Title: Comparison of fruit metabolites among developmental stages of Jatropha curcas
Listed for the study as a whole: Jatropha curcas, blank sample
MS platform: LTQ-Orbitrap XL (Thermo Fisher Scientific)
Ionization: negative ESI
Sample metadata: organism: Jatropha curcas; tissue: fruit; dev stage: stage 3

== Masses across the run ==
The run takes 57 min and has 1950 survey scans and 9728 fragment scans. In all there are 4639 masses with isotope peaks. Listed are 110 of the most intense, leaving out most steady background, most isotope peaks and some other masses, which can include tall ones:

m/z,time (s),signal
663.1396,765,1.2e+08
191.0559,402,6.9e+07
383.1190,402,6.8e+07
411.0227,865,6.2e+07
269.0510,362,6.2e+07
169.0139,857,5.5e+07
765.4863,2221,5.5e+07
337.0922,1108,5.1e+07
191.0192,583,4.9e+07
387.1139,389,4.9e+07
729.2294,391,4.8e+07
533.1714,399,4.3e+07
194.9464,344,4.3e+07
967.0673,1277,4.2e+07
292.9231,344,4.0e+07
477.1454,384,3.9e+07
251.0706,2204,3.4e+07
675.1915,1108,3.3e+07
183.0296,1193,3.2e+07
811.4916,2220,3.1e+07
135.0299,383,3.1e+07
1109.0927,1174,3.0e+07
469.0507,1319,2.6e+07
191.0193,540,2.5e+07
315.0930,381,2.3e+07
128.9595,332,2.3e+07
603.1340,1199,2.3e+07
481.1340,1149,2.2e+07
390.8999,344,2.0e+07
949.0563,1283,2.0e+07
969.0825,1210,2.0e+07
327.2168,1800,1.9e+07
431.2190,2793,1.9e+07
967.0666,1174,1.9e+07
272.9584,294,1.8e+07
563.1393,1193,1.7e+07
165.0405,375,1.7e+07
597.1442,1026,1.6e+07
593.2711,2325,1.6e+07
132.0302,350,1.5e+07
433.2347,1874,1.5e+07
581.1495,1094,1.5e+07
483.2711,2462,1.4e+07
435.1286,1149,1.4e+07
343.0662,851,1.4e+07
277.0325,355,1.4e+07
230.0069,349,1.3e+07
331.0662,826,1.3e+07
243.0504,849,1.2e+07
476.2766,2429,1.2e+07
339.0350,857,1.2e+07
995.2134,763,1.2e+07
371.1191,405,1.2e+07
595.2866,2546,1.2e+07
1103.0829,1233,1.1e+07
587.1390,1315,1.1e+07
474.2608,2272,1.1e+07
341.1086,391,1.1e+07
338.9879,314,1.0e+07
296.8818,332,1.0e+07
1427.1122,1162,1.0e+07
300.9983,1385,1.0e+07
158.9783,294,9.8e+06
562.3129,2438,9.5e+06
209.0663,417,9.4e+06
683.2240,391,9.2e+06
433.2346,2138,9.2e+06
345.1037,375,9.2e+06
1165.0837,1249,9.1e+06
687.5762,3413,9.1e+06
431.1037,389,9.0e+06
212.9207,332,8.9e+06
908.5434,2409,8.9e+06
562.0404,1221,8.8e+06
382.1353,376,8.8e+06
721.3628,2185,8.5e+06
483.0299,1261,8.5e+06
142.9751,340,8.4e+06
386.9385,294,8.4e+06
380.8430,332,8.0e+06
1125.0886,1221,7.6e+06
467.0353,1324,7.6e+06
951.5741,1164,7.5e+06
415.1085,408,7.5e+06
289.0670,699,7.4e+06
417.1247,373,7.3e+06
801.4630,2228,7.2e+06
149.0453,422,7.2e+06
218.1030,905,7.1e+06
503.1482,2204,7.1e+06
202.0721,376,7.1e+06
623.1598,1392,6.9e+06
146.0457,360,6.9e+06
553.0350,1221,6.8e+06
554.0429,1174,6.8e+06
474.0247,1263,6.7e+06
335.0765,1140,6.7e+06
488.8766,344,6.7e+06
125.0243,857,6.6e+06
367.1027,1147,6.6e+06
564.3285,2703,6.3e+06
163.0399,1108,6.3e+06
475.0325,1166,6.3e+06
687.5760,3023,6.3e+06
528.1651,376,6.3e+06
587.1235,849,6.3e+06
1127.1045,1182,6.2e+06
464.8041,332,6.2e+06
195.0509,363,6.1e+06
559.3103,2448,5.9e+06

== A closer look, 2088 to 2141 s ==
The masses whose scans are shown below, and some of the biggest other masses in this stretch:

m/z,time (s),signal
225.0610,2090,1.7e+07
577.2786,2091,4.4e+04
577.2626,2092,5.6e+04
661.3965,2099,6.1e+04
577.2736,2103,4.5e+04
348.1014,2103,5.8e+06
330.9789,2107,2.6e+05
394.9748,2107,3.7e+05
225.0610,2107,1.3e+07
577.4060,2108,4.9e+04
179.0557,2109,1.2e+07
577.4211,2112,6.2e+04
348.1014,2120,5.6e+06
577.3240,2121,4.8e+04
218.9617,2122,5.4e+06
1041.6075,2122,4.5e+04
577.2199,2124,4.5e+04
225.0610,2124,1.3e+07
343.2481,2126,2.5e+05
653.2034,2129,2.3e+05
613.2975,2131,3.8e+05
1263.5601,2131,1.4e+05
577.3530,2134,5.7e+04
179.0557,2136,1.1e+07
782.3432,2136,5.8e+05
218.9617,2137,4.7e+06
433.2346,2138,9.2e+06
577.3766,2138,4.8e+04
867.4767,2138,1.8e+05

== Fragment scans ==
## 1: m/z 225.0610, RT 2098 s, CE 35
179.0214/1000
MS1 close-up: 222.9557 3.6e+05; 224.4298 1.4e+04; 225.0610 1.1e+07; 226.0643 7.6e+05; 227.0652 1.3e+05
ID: Best ion formula, uncertain: C7H13O8-. This scan alone may not settle the call. Estimated probability 0.88.
Peak assignments: 179.0214 = C5H7O7-

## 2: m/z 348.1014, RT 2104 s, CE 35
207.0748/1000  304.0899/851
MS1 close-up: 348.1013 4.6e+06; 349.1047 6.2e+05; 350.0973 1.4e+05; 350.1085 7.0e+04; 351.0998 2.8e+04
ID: Best ion formula, uncertain: C16H18N3O4S-. This scan alone may not settle the call. Some main peaks are unassigned, so the spectrum may be mixed.

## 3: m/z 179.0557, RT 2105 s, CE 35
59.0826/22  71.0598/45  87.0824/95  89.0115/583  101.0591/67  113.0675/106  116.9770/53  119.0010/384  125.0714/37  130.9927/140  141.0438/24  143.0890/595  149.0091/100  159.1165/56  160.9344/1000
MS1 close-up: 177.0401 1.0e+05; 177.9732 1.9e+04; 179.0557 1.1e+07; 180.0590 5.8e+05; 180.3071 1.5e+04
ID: Best ion formula, uncertain: C6H11O6-. Another ion of the same compound would help confirm this. Some main peaks are unassigned, so the spectrum may be mixed.

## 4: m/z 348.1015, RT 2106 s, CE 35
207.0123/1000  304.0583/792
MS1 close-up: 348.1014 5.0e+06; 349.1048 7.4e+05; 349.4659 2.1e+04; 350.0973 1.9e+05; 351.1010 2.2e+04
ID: [M-H]- of C16H19N3O4S; a weak lead is Ampicillin, CC1(C)SC2C(NC(=O)C(N)c3ccccc3)C(=O)N2C1C(=O)O or something close to it. This scan alone may not settle the call. Estimated probability 0.68.
Peak assignments: 207.0123 = C10H7O3S-

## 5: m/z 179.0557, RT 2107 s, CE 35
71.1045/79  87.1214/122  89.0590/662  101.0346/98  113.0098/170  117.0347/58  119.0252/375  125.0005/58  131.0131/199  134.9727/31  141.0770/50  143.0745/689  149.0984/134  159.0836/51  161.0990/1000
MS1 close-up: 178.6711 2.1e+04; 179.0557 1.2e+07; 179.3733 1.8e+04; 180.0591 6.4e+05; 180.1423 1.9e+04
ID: Best ion formula, uncertain: C6H11O6-. Another ion of the same compound would help confirm this. Some main peaks are unassigned, so the spectrum may be mixed.

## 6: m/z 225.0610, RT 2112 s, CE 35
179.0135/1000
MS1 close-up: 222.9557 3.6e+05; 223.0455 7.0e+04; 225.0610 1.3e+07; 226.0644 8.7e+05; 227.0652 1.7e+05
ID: Best ion formula, uncertain: C7H13O8-. This scan alone may not settle the call. Some main peaks are unassigned, so the spectrum may be mixed.

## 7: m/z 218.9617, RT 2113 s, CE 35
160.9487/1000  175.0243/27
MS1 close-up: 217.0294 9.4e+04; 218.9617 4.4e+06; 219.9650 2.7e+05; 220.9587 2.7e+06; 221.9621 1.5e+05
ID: Best ion formula, uncertain: C8H5Cl2O3-. Some main peaks are unassigned, so the spectrum may be mixed.

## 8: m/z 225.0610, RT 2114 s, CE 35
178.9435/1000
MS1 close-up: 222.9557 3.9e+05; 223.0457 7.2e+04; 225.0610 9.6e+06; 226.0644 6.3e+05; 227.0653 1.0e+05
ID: Best ion formula, uncertain: C7H13O8-. This scan alone may not settle the call. Some main peaks are unassigned, so the spectrum may be mixed.

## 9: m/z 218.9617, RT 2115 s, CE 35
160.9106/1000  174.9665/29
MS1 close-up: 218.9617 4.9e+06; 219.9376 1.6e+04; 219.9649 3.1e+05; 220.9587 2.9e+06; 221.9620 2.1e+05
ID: Best ion formula, uncertain: C8H5Cl2O3-. This scan alone may not settle the call. Some main peaks are unassigned, so the spectrum may be mixed.

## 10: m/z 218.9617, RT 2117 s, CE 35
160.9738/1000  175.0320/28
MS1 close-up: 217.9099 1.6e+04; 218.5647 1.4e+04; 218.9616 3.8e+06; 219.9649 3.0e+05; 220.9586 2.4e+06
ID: Best ion formula, uncertain: C8H5Cl2O3-. This scan alone may not settle the call. Some main peaks are unassigned, so the spectrum may be mixed.

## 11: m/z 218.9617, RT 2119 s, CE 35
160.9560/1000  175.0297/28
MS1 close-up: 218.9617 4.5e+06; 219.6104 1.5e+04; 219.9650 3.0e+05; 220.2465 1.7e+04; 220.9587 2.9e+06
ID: Composition C8H5Cl2O3-; not identified further. Estimated probability 0.96. Likely class: Benzene and substituted derivatives.
Peak assignments: 160.9560 = C6H3Cl2O-

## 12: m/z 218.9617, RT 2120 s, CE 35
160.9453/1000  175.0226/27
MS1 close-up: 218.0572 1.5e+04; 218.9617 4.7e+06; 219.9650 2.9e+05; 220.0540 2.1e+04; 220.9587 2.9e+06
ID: Best ion formula, uncertain: C8H5Cl2O3-. Some main peaks are unassigned, so the spectrum may be mixed.

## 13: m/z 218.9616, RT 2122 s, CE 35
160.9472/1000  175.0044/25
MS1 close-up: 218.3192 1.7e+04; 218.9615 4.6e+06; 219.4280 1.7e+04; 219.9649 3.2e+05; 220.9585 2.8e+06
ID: Best ion formula, uncertain: C8H5Cl2O3-. This scan alone may not settle the call. Some main peaks are unassigned, so the spectrum may be mixed.

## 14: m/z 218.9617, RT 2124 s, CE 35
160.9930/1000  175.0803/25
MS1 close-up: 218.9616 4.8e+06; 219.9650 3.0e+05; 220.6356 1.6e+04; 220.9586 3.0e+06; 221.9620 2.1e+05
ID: Best ion formula, uncertain: C8H5Cl2O3-. This scan alone may not settle the call. Some main peaks are unassigned, so the spectrum may be mixed.

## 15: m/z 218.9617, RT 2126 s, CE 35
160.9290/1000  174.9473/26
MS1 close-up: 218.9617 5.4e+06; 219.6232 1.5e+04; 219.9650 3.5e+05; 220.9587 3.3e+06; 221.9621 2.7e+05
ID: Composition C8H5Cl2O3-; not identified further. This scan alone may not settle the call. Some main peaks are unassigned, so the spectrum may be mixed.

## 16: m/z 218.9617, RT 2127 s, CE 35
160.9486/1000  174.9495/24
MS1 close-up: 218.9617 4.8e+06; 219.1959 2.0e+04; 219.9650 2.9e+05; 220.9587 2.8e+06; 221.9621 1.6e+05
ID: Best ion formula, uncertain: C8H5Cl2O3-. Some main peaks are unassigned, so the spectrum may be mixed.

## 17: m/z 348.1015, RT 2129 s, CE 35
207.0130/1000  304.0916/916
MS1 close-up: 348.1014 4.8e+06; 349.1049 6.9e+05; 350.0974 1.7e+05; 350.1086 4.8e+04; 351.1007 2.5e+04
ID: [M-H]- of C16H19N3O4S; a weak lead is Ampicillin, CC1(C)SC2C(NC(=O)C(N)c3ccccc3)C(=O)N2C1C(=O)O or something close to it. This scan alone may not settle the call. Estimated probability 0.56.
Peak assignments: 207.0130 = C10H7O3S-

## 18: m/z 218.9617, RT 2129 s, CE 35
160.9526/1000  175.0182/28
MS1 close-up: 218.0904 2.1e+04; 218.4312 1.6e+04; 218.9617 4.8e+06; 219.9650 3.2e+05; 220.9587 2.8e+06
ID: Composition C8H5Cl2O3-; not identified further. Some main peaks are unassigned, so the spectrum may be mixed.

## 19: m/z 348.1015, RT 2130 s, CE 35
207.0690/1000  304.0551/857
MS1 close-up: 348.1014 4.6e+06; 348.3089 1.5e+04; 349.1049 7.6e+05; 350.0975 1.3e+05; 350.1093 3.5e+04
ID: Best ion formula, uncertain: C16H18N3O4S-. This scan alone may not settle the call.

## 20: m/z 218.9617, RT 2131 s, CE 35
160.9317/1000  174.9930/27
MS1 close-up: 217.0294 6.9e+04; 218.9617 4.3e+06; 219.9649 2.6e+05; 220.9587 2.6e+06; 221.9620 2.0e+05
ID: Composition C8H5Cl2O3-; not identified further. This scan alone may not settle the call. Some main peaks are unassigned, so the spectrum may be mixed.

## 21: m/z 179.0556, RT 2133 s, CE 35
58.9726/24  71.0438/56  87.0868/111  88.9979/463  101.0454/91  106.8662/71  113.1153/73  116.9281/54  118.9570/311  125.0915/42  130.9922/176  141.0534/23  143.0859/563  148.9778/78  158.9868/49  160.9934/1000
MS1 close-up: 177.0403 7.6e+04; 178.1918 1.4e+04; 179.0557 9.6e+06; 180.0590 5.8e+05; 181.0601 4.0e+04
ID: Best ion formula, uncertain: C6H11O6-. Another ion of the same compound would help confirm this. Some main peaks are unassigned, so the spectrum may be mixed.

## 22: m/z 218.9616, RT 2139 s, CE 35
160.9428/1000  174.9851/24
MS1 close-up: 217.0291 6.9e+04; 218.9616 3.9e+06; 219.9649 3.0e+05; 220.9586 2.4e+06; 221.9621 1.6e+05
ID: Composition C8H5Cl2O3-; not identified further. This scan alone may not settle the call. Some main peaks are unassigned, so the spectrum may be mixed.

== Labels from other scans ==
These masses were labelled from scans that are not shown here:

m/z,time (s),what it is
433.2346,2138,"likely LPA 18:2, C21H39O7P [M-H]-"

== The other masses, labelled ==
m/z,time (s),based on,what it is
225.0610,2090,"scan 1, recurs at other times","tentatively C7H13O8- (perhaps background, or a peak's tail)"
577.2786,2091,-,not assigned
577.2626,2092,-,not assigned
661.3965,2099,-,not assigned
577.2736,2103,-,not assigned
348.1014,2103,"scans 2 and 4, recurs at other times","tentatively Ampicillin or an isomer, C16H19N3O4S [M-H]- (perhaps background, or a peak's tail)"
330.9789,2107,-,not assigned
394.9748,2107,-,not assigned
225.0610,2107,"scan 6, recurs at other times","tentatively C7H13O8- (the spectrum may be mixed) (perhaps background, or a peak's tail)"
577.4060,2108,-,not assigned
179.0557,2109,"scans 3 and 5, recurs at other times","tentatively C6H11O6- (the spectrum may be mixed) (perhaps background, or a peak's tail)"
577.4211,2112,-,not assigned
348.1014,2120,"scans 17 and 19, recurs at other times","tentatively Ampicillin or an isomer, C16H19N3O4S [M-H]- (perhaps background, or a peak's tail)"
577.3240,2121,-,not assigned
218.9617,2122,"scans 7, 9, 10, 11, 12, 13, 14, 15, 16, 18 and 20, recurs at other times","tentatively C8H5Cl2O3- (the spectrum may be mixed) (perhaps background, or a peak's tail)"
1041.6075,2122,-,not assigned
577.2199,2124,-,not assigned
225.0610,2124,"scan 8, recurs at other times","tentatively C7H13O8- (the spectrum may be mixed) (perhaps background, or a peak's tail)"
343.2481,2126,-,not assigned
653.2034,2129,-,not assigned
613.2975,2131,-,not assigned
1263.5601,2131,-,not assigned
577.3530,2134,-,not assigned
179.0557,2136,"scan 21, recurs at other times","tentatively C6H11O6- (the spectrum may be mixed) (perhaps background, or a peak's tail)"
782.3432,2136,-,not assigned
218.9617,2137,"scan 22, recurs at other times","probably C8H5Cl2O3- (the spectrum may be mixed) (perhaps background, or a peak's tail)"
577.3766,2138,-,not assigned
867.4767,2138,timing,probably [2M-H]- of the molecule that gives 433.2346 (likely LPA 18:2)

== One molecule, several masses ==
- At 2138 s, 2 masses probably come from one molecule, likely LPA 18:2 (C21H39O7P): 433.2346 [M-H]- and 867.4767 [2M-H]-.